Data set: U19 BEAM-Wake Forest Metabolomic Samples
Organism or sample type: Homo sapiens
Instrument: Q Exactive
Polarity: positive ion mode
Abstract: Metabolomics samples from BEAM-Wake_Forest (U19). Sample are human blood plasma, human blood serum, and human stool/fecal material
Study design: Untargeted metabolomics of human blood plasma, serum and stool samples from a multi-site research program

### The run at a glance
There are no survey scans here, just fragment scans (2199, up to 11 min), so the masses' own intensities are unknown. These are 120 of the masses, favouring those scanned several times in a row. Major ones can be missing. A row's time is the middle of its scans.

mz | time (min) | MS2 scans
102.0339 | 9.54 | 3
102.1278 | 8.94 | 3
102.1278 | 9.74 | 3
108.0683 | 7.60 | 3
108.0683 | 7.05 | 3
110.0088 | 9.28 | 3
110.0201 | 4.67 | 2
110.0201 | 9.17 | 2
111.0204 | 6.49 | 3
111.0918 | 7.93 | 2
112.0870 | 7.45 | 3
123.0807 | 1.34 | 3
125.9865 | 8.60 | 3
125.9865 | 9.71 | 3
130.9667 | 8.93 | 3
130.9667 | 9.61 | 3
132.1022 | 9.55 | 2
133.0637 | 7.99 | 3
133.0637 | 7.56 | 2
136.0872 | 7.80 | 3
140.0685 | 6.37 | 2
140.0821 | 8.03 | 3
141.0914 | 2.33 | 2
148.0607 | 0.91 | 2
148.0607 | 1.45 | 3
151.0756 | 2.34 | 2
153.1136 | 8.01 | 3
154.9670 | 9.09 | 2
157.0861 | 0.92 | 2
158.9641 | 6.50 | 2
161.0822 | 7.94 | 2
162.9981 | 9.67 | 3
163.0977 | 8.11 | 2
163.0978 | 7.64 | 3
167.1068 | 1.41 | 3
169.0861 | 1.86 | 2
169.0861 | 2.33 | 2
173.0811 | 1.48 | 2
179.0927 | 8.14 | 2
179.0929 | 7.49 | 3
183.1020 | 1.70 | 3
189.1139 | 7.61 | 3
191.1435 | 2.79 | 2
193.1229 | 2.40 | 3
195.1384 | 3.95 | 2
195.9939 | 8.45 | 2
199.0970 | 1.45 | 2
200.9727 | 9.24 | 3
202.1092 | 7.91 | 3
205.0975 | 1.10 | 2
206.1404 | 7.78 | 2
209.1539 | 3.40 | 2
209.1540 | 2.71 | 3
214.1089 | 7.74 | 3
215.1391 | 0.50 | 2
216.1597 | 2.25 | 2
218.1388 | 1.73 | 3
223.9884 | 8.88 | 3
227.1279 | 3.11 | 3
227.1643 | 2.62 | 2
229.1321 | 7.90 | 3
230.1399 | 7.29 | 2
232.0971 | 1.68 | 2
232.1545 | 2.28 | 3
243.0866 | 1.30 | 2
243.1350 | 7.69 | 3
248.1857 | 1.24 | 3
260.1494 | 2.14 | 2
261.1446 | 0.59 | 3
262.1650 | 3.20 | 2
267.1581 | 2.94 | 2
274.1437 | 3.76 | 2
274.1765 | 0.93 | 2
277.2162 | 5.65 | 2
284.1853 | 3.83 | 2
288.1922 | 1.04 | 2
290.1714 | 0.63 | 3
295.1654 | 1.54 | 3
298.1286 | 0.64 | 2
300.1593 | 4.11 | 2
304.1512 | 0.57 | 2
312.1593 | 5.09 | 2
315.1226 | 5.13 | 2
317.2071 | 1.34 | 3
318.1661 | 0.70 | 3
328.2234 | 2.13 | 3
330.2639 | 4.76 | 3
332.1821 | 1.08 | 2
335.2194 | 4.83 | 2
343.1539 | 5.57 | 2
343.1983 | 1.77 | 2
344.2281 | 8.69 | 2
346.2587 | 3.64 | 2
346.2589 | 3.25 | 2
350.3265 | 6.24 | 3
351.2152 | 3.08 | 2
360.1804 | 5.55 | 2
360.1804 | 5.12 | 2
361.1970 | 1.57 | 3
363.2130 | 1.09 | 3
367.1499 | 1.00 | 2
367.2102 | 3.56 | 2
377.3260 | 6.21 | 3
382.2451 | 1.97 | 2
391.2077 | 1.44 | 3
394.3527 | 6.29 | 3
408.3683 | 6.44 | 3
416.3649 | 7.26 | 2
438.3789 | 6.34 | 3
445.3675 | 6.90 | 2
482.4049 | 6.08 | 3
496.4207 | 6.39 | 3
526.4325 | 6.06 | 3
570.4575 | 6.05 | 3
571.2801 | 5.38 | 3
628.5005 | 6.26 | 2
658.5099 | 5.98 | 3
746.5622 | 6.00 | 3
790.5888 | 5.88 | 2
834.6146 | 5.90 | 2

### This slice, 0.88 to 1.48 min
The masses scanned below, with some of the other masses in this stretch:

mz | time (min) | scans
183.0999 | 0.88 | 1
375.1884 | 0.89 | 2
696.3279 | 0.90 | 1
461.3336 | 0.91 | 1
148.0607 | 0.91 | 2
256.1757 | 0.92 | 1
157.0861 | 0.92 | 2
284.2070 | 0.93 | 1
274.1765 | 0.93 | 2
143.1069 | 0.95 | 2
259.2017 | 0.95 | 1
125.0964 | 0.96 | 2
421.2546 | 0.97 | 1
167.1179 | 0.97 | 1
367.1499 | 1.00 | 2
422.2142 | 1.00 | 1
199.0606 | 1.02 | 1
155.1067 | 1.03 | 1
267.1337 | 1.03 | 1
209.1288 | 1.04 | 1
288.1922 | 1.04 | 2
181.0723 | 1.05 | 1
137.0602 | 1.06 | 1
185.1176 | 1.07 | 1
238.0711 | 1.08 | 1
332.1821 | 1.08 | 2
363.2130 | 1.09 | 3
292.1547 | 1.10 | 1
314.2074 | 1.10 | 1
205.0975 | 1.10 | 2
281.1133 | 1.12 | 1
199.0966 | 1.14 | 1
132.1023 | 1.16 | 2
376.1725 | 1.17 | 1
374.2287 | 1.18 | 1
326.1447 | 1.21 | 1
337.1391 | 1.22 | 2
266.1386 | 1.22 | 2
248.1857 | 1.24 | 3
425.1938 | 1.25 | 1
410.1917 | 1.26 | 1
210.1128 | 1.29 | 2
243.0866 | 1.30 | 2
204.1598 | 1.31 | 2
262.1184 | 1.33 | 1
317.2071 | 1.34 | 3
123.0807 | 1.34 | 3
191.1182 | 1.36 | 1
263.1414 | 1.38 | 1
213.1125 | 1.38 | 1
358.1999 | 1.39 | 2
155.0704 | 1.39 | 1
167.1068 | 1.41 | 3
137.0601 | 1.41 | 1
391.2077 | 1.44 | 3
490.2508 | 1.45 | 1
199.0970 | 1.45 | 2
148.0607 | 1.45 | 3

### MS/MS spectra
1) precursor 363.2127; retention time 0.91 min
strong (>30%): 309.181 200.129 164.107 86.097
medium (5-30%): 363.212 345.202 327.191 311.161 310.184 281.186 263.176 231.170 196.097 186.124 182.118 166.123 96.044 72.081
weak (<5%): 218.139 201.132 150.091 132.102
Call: Ion C16H31N2O7+, likely [M+H]+ of C16H30N2O7; structure open.
Peak formulas, by exact mass:
363.212 C16H31N2O7+ (precursor)
345.202 C16H29N2O6+ (loss of H2O)
327.191 C16H27N2O5+ (loss of 2 H2O)
311.161 C15H23N2O5+
309.181 C16H25N2O4+ (loss of 3 H2O)
281.186 C15H25N2O3+
263.176 C15H23N2O2+
231.170 C11H23N2O3+
218.139 C10H20NO4+
200.129 C10H18NO3+
196.097 C10H14NO3+
182.118 C10H16NO2+
166.123 C10H16NO+
164.107 C10H14NO+
150.091 C9H12NO+
132.102 C6H14NO2+
96.044 C5H6NO+
86.097 C5H12N+
72.081 C4H10N+

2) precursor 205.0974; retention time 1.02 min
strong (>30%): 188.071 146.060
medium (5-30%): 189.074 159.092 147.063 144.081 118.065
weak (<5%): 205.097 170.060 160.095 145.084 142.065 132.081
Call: [M+H]+ of Tryptophan (C11H12N2O2); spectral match. NC(Cc1c[nH]c2ccccc12)C(=O)O The spectrum does not separate it from O=C(O)CNCc1c[nH]c2ccccc12. Compound class: Indoles and derivatives.
Peak formulas, by exact mass:
205.097 C11H13N2O2+ (precursor)
188.071 C11H10NO2+ (loss of NH3)
170.060 C11H8NO+ (loss of H2O + NH3)
159.092 C10H11N2+ (loss of CH2O2)
146.060 C9H8NO+ (loss of C2H5NO)
144.081 C10H10N+ (loss of CH3NO2)
142.065 C10H8N+ (loss of CH5NO2)
132.081 C9H10N+ (loss of C2H3NO2)
118.065 C8H8N+ (loss of C3H5NO2)

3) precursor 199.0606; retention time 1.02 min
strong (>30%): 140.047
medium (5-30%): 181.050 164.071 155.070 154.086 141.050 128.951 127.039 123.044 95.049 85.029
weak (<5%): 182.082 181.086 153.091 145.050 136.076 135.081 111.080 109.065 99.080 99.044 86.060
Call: [M+H]+ of C9H10O5. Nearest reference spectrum Syringic acid, c1c(C(=O)O)cc(OC)c(O)c1OC; the fit is partial, so an isomer is as likely. Class: Benzene and substituted derivatives.
Peak formulas, by exact mass:
181.050 C9H9O4+ (loss of H2O)
155.070 C8H11O3+ (loss of CO2)
140.047 C7H8O3+•
127.039 C6H7O3+ (loss of C3H4O2)
123.044 C7H7O2+ (loss of C2H4O3)
95.049 C6H7O+

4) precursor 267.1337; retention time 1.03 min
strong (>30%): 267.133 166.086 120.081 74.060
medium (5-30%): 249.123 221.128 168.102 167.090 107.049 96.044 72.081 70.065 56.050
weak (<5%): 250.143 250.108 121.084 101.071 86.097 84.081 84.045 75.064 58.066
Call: [M+H]+, C13H18N2O4, CC(O)C(N)C(=O)NC(Cc1ccccc1)C(=O)O, H-Thr-Phe-OH [level 2]. Compound class: Carboxylic acids and derivatives.
Peak formulas, by exact mass:
267.133 C13H19N2O4+ (precursor)
249.123 C13H17N2O3+ (loss of H2O)
221.128 C12H17N2O2+ (loss of CH2O2)
166.086 C9H12NO2+ (*NC(Cc1ccccc1)C(=O)O)
120.081 C8H10N+ phenylalanine immonium
101.071 C4H9N2O+
96.044 C5H6NO+
86.097 C5H12N+
84.081 C5H10N+
84.045 C4H6NO+
74.060 C3H8NO+
72.081 C4H10N+
70.065 C4H8N+
58.066 C3H8N+
56.050 C3H6N+

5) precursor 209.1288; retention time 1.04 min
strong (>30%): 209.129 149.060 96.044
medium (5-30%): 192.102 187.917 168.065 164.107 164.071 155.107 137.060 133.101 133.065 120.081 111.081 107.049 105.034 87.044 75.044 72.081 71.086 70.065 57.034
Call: The ion is C11H17N2O2+.
Peak formulas, by exact mass:
209.129 C11H17N2O2+ (precursor)
192.102 C11H14NO2+ (loss of NH3)
164.107 C10H14NO+ (loss of CH3NO)
164.071 C9H10NO2+ (loss of C2H7N)
155.107 C9H15O2+ (loss of C2H2N2)
149.060 C9H9O2+ (loss of C2H8N2)
137.060 C8H9O2+ (loss of C3H8N2)
133.101 C10H13+ (loss of CH4N2O2)
133.065 C9H9O+ (loss of C2H8N2O)
120.081 C8H10N+ (loss of C3H7NO2)
111.081 C7H11O+ (loss of C4H6N2O)
107.049 C7H7O+
105.034 C7H5O+
96.044 C5H6NO+
87.044 C4H7O2+
75.044 C3H7O2+
72.081 C4H10N+
71.086 C5H11+
70.065 C4H8N+
57.034 C3H5O+

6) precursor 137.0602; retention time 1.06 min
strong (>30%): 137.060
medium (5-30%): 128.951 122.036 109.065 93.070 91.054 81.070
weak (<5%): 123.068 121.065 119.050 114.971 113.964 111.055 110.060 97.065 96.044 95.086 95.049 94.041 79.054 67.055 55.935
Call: The ion is C8H9O2+. Possibly formed in the source.
Peak formulas, by exact mass:
137.060 C8H9O2+ (precursor)
122.036 C7H6O2+•
119.050 C8H7O+ (loss of H2O)
109.065 C7H9O+ (loss of CO)
95.049 C6H7O+ (loss of C2H2O)
94.041 C6H6O+•
93.070 C7H9+ (loss of CO2)
91.054 C7H7+ (loss of CH2O2)
81.070 C6H9+ (loss of C2O2)
79.054 C6H7+ (loss of C2H2O2)
67.055 C5H7+ (loss of C3H2O2)

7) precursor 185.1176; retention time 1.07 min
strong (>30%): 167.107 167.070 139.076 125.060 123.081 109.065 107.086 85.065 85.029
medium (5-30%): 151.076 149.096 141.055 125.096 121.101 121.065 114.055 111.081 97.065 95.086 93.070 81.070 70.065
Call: Level 4: C10H17O3+.
Peak formulas, by exact mass:
167.107 C10H15O2+ (loss of H2O)
151.076 C9H11O2+
149.096 C10H13O+ (loss of 2 H2O)
141.055 C7H9O3+ (loss of C3H8)
139.076 C8H11O2+ (loss of C2H6O)
125.096 C8H13O+ (loss of C2H4O2)
125.060 C7H9O2+ (loss of C3H8O)
123.081 C8H11O+ (loss of C2H6O2)
121.101 C9H13+ (loss of CH2O2 + H2O)
121.065 C8H9O+
111.081 C7H11O+ (loss of C3H6O2)
109.065 C7H9O+ (loss of C3H8O2)
107.086 C8H11+ (loss of C2H6O3)
97.065 C6H9O+ (loss of C4H8O2)
95.086 C7H11+ (loss of C3H6O3)
93.070 C7H9+ (loss of C3H8O3)
85.065 C5H9O+
85.029 C4H5O2+
81.070 C6H9+

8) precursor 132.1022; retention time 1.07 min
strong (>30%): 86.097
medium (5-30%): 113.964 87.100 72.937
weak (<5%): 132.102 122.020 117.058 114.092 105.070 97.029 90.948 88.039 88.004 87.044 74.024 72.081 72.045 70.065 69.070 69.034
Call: Ion C6H14NO2+, likely [M+H]+ of C6H13NO2; structure open. Class: Carboxylic acids and derivatives.
Peak formulas, by exact mass:
132.102 C6H14NO2+ (precursor)
86.097 C5H12N+ (loss of CH2O2)
69.070 C5H9+ (loss of CH5NO2)
Structure candidates for C6H13NO2 [M+H]+, most likely first:
Leucine, CC(C)CC(N)C(=O)O: 22%
Isoleucine, CCC(C)C(N)C(=O)O: 12%
Norleucine, CCCCC(N)C(=O)O: 5%
other: 61%

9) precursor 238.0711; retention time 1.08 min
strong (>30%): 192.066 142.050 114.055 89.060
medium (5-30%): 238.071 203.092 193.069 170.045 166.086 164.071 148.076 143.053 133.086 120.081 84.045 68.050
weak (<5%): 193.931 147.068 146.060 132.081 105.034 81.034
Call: The ion is C11H12NO5+. Class: Carboxylic acids and derivatives.
Peak formulas, by exact mass:
238.071 C11H12NO5+ (precursor)
192.066 C10H10NO3+ (loss of CH2O2)
170.045 C7H8NO4+ (loss of C4H4O)
166.086 C9H12NO2+ (loss of C2O3)
164.071 C9H10NO2+ (loss of C2H2O3)
148.076 C9H10NO+ (loss of C2H2O4)
146.060 C9H8NO+ (loss of C2H4O4)
142.050 C6H8NO3+ (loss of C5H4O2)
132.081 C9H10N+
120.081 C8H10N+
114.055 C5H8NO2+
84.045 C4H6NO+
81.034 C5H5O+
68.050 C4H6N+

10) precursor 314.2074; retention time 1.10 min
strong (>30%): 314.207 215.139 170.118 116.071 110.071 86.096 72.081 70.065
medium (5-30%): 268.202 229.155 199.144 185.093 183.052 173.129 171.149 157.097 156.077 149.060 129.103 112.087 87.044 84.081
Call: Ion C15H28N3O4+, likely [M+H]+ of C15H27N3O4; structure open.
Peak formulas, by exact mass:
314.207 C15H28N3O4+ (precursor)
268.202 C14H26N3O2+ (loss of CH2O2)
229.155 C11H21N2O3+ (loss of C4H7NO)
215.139 C10H19N2O3+ (loss of C5H9NO)
199.144 C10H19N2O2+
185.093 C8H13N2O3+
173.129 C8H17N2O2+
171.149 C9H19N2O+
170.118 C9H16NO2+
157.097 C7H13N2O2+
156.077 C6H10N3O2+
149.060 C9H9O2+
129.103 C6H13N2O+
116.071 C5H10NO2+
112.087 C5H10N3+
110.071 C5H8N3+
87.044 C4H7O2+
86.096 C5H12N+
84.081 C5H10N+
72.081 C4H10N+
70.065 C4H8N+
Structure candidates for C15H27N3O4 [M+H]+, most likely first:
Val-Val-Pro, CC(C)C(N)C(=O)NC(C(=O)N1CCCC1C(=O)O)C(C)C: 16%
other: 84%

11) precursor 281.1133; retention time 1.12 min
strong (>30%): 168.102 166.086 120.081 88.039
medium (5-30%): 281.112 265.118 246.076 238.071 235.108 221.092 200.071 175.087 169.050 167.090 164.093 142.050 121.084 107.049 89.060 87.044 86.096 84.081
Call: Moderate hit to Asp-Phe, NC(CC(=O)O)C(=O)NC(Cc1ccccc1)C(=O)O; C13H16N2O5 as [M+H]+. The formula is firmer than the structure. Compound class: Organic acids and derivatives / Carboxylic acids and derivatives.
Peak formulas, by exact mass:
281.112 C13H17N2O5+ (precursor)
246.076 C13H12NO4+ (loss of H2O + NH3)
235.108 C12H15N2O3+ (loss of CH2O2)
221.092 C11H13N2O3+ (loss of C2H4O2)
200.071 C12H10NO2+
175.087 C10H11N2O+
166.086 C9H12NO2+
120.081 C8H10N+
107.049 C7H7O+
88.039 C3H6NO2+

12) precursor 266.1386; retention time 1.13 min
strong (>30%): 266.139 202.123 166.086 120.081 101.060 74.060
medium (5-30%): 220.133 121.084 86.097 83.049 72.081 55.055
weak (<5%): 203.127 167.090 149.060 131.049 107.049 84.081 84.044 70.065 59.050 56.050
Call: The ion is C14H20NO4+. Class: Carboxylic acids and derivatives.
Peak formulas, by exact mass:
266.139 C14H20NO4+ (precursor)
220.133 C13H18NO2+ (loss of CH2O2)
202.123 C13H16NO+ (loss of CH2O2 + H2O)
166.086 C9H12NO2+
131.049 C9H7O+
120.081 C8H10N+
101.060 C5H9O2+
86.097 C5H12N+
83.049 C5H7O+
74.060 C3H8NO+
72.081 C4H10N+
55.055 C4H7+

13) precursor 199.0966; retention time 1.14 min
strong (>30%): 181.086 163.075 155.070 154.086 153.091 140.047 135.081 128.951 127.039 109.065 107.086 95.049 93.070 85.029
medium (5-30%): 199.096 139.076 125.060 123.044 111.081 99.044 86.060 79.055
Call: The ion is best explained as C10H15O4+.
Peak formulas, by exact mass:
199.096 C10H15O4+ (precursor)
181.086 C10H13O3+ (loss of H2O)
163.075 C10H11O2+ (loss of 2 H2O)
155.070 C8H11O3+ (loss of C2H4O)
153.091 C9H13O2+ (loss of CH2O2)
140.047 C7H8O3+•
139.076 C8H11O2+ (loss of C2H4O2)
135.081 C9H11O+ (loss of CH2O2 + H2O)
127.039 C6H7O3+ (loss of C4H8O)
125.060 C7H9O2+ (loss of C3H6O2)
123.044 C7H7O2+ (loss of C3H8O2)
111.081 C7H11O+ (loss of C3H4O3)
109.065 C7H9O+ (loss of C3H6O3)
107.086 C8H11+ (loss of C2H4O4)
99.044 C5H7O2+
95.049 C6H7O+
93.070 C7H9+
85.029 C4H5O2+
79.055 C6H7+

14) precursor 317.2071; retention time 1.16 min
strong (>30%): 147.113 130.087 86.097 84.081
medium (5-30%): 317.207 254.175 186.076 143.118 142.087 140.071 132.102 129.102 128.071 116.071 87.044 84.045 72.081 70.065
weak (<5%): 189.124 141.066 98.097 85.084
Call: Ion C15H29N2O5+, likely [M+H]+ of C15H28N2O5; structure open. Class: Carboxylic acids and derivatives.
Peak formulas, by exact mass:
317.207 C15H29N2O5+ (precursor)
254.175 C14H24NO3+ (loss of CH5NO2)
189.124 C8H17N2O3+
186.076 C8H12NO4+
147.113 C6H15N2O2+
143.118 C7H15N2O+
142.087 C7H12NO2+
141.066 C6H9N2O2+
140.071 C7H10NO2+
132.102 C6H14NO2+
130.087 C6H12NO2+
129.102 C6H13N2O+
128.071 C6H10NO2+
116.071 C5H10NO2+
98.097 C6H12N+
87.044 C4H7O2+
86.097 C5H12N+
84.081 C5H10N+
84.045 C4H6NO+
72.081 C4H10N+
70.065 C4H8N+
Structure candidates for C15H28N2O5 [M+H]+, most likely first:
9-[[(5S)-5-amino-5-carboxypentyl]amino]-9-oxononanoic acid, NC(CCCCNC(=O)CCCCCCCC(=O)O)C(=O)O: 13%
9-[[(1S)-5-amino-1-carboxypentyl]amino]-9-oxononanoic acid, NCCCCC(NC(=O)CCCCCCCC(=O)O)C(=O)O (in silico): 4%
other: 83%

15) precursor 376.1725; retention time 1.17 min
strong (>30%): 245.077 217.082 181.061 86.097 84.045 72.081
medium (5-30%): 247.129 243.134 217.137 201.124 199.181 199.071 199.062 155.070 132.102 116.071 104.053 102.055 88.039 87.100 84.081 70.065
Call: Ion C15H26N3O8+, likely [M+H]+ of C15H25N3O8; structure open. Class: Polypeptides.
Peak formulas, by exact mass:
247.129 C10H19N2O5+
245.077 C9H13N2O6+
243.134 C11H19N2O4+
217.082 C8H13N2O5+
201.124 C9H17N2O3+
199.181 C11H23N2O+
199.071 C8H11N2O4+
181.061 C8H9N2O3+
155.070 C8H11O3+
132.102 C6H14NO2+
116.071 C5H10NO2+
102.055 C4H8NO2+
88.039 C3H6NO2+
86.097 C5H12N+
84.081 C5H10N+
84.045 C4H6NO+
72.081 C4H10N+
70.065 C4H8N+
Structure candidates for C15H25N3O8 [M+H]+, most likely first:
Asp-Glu-Ile, CCC(C)C(NC(=O)C(CCC(=O)O)NC(=O)C(N)CC(=O)O)C(=O)O: 12%
Asp-Glu-Leu, CC(C)CC(NC(=O)C(CCC(=O)O)NC(=O)C(N)CC(=O)O)C(=O)O: 10%
Glu-Asp-Leu, CC(C)CC(NC(=O)C(CC(=O)O)NC(=O)C(N)CCC(=O)O)C(=O)O: 3%
other: 75%

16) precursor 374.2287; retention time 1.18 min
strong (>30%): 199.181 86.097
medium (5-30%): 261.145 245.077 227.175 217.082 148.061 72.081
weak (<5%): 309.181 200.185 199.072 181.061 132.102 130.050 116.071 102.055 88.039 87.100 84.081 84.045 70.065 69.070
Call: Ion C17H32N3O6+, likely [M+H]+ of C17H31N3O6; structure open.
Peak formulas, by exact mass:
261.145 C11H21N2O5+
245.077 C9H13N2O6+
227.175 C12H23N2O2+
217.082 C8H13N2O5+
199.181 C11H23N2O+
181.061 C8H9N2O3+
148.061 C5H10NO4+
132.102 C6H14NO2+
102.055 C4H8NO2+
86.097 C5H12N+
72.081 C4H10N+
Structure candidates for C17H31N3O6 [M+H]+, most likely first:
Ile-Ile-Glu, CCC(C)C(N)C(=O)NC(C(=O)NC(CCC(=O)O)C(=O)O)C(C)CC: 6%
Leu-Leu-Glu, CC(C)CC(N)C(=O)NC(CC(C)C)C(=O)NC(CCC(=O)O)C(=O)O: 6%
Ile-Leu-Glu, CCC(C)C(N)C(=O)NC(CC(C)C)C(=O)NC(CCC(=O)O)C(=O)O: 5%
other: 83%

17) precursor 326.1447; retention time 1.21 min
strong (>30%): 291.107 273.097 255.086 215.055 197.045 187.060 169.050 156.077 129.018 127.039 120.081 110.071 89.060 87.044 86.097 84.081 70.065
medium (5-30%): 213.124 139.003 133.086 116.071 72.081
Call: The ion is C12H24NO9+. Class: Carboxylic acids and derivatives.
Peak formulas, by exact mass:
291.107 C12H19O8+ (loss of H2O + NH3)
273.097 C12H17O7+ (loss of 2 H2O + NH3)
255.086 C12H15O6+
215.055 C9H11O6+
197.045 C9H9O5+
169.050 C8H9O4+
133.086 C6H13O3+
129.018 C5H5O4+
127.039 C6H7O3+
89.060 C4H9O2+
87.044 C4H7O2+

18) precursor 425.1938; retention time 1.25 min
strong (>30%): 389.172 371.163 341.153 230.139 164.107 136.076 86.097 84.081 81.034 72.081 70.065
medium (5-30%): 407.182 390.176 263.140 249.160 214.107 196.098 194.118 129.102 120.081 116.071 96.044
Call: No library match. Formula: undetermined. Losses from the precursor: 3 H2O to 371.163, C6H10O5 to 263.140. By mass alone: 164.107 C10H14NO+, 136.076 C8H10NO+, 129.102 C6H13N2O+, 120.081 C8H10N+, 116.071 C5H10NO2+, 96.044 C5H6NO+, 86.097 C5H12N+, 84.081 C5H10N+, 81.034 C5H5O+, 72.081 C4H10N+, 70.065 C4H8N+. Often a marker: 136.076 (tyrosine immonium), 120.081 (phenylalanine immonium), 86.097 (leucine or isoleucine immonium); isomers are possible.

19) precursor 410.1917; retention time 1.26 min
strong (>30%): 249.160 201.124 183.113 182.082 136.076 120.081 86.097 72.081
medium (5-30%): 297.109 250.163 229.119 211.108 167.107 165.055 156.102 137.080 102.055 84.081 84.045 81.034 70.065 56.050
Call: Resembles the [M+H]+ spectrum of Glu-Val-Phe (CC(C)C(NC(=O)C(N)CCC(=O)O)C(=O)NC(Cc1ccccc1)C(=O)O, m/z 394.1973); the precursor differs by +O. Likely C19H27N3O7, observed as [M+H]+. Treat the relationship as a lead only.
Peak formulas, by exact mass:
229.119 C10H17N2O4+
211.108 C10H15N2O3+
201.124 C9H17N2O3+
183.113 C9H15N2O2+
182.082 C9H12NO3+
165.055 C9H9O3+
156.102 C8H14NO2+
136.076 C8H10NO+
120.081 C8H10N+
102.055 C4H8NO2+
86.097 C5H12N+
84.081 C5H10N+
84.045 C4H6NO+
72.081 C4H10N+
70.065 C4H8N+
56.050 C3H6N+

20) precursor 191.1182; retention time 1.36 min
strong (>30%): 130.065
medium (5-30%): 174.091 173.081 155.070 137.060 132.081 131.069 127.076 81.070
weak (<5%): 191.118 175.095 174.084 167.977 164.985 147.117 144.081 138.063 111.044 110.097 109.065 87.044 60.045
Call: The ion is C11H15N2O+. Class: Indoles and derivatives.
Peak formulas, by exact mass:
191.118 C11H15N2O+ (precursor)
174.091 C11H12NO+ (loss of NH3)
132.081 C9H10N+ (loss of C2H5NO)
130.065 C9H8N+ (loss of C2H7NO)
109.065 C7H9O+ (loss of C4H6N2)
81.070 C6H9+
60.045 C2H6NO+

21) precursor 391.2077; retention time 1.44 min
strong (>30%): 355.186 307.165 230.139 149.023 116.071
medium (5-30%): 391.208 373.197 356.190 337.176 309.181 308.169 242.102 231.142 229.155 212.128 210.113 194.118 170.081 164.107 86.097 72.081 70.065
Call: Ion C17H31N2O8+, likely [M+H]+ of C17H30N2O8; structure open. Class: Carboxylic acids and derivatives.
Peak formulas, by exact mass:
391.208 C17H31N2O8+ (precursor)
373.197 C17H29N2O7+ (loss of H2O)
355.186 C17H27N2O6+ (loss of 2 H2O)
337.176 C17H25N2O5+ (loss of 3 H2O)
309.181 C16H25N2O4+
307.165 C16H23N2O4+
242.102 C11H16NO5+
230.139 C11H20NO4+
229.155 C11H21N2O3+
212.128 C11H18NO3+
210.113 C11H16NO3+
194.118 C11H16NO2+
170.081 C8H12NO3+
164.107 C10H14NO+
149.023 C8H5O3+
116.071 C5H10NO2+
86.097 C5H12N+
72.081 C4H10N+
70.065 C4H8N+
Structure candidates for C17H30N2O8 [M+H]+, most likely first:
CC(C)CC(NCC(=O)C(O)C(O)C(O)CO)C(=O)N1CCCC1C(=O)O (in silico): 15%
other: 85%

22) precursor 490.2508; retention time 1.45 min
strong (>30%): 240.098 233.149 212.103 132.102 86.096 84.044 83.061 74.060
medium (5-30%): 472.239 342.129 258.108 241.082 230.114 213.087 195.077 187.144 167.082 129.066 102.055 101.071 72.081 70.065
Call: Ion C20H36N5O9+, likely [M+H]+ of C20H35N5O9; structure open.
Peak formulas, by exact mass:
342.129 C14H20N3O7+
258.108 C10H16N3O5+
241.082 C10H13N2O5+
240.098 C10H14N3O4+
233.149 C10H21N2O4+
230.114 C9H16N3O4+
213.087 C9H13N2O4+
212.103 C9H14N3O3+
195.077 C9H11N2O3+
187.144 C9H19N2O2+
167.082 C8H11N2O2+
132.102 C6H14NO2+
129.066 C5H9N2O2+
102.055 C4H8NO2+
101.071 C4H9N2O+
86.096 C5H12N+
84.044 C4H6NO+
83.061 C4H7N2+
74.060 C3H8NO+
72.081 C4H10N+
70.065 C4H8N+

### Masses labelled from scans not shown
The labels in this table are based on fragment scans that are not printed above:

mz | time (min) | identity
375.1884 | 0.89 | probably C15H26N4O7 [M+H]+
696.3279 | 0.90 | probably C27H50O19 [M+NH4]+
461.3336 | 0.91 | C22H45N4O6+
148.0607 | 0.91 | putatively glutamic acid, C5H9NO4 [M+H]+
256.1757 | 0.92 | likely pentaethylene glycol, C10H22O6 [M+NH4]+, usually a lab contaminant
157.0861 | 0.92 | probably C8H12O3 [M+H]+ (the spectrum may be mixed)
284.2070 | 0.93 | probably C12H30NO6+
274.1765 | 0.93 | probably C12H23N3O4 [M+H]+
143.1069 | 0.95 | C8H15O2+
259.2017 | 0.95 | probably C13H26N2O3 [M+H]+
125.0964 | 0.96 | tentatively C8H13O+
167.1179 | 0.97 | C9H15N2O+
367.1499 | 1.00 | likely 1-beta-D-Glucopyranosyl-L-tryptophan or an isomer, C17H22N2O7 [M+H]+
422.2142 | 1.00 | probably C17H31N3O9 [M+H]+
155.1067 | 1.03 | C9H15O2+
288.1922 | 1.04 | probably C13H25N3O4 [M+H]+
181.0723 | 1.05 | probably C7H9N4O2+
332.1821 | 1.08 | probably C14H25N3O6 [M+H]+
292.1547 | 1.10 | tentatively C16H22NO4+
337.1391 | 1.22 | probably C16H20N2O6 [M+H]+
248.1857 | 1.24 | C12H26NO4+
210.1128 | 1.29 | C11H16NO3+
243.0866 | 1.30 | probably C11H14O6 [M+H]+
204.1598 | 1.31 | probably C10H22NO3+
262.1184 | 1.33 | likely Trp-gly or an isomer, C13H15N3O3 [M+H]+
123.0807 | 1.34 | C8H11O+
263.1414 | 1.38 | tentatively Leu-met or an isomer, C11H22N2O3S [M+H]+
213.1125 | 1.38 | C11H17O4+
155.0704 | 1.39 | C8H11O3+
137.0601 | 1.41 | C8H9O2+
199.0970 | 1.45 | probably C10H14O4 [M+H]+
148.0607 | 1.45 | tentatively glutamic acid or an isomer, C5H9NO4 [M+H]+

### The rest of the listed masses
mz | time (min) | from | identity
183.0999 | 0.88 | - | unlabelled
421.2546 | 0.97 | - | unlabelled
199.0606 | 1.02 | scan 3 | tentatively Syringic acid or an isomer, C9H10O5 [M+H]+
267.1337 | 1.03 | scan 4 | putatively H-Thr-Phe-OH, C13H18N2O4 [M+H]+
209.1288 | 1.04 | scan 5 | C11H17N2O2+
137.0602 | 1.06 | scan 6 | C8H9O2+
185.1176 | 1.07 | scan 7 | C10H17O3+
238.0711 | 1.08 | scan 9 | C11H12NO5+
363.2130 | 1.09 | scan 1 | probably C16H30N2O7 [M+H]+
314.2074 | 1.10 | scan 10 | probably C15H27N3O4 [M+H]+
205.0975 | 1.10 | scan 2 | putatively Tryptophan or an isomer, C11H12N2O2 [M+H]+
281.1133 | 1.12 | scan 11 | tentatively Asp-Phe or an isomer, C13H16N2O5 [M+H]+
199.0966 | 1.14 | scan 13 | C10H15O4+
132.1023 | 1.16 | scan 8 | probably C6H13NO2 [M+H]+
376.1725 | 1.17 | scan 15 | probably C15H25N3O8 [M+H]+
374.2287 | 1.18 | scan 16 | probably C17H31N3O6 [M+H]+
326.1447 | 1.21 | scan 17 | C12H24NO9+
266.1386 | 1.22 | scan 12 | C14H20NO4+
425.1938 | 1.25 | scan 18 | unlabelled
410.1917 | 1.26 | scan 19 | probably C19H27N3O7 [M+H]+
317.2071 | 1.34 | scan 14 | probably C15H28N2O5 [M+H]+
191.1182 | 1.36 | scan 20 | C11H15N2O+
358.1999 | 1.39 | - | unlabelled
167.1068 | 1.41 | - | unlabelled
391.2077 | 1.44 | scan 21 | probably C17H30N2O8 [M+H]+
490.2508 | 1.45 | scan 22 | probably C20H35N5O9 [M+H]+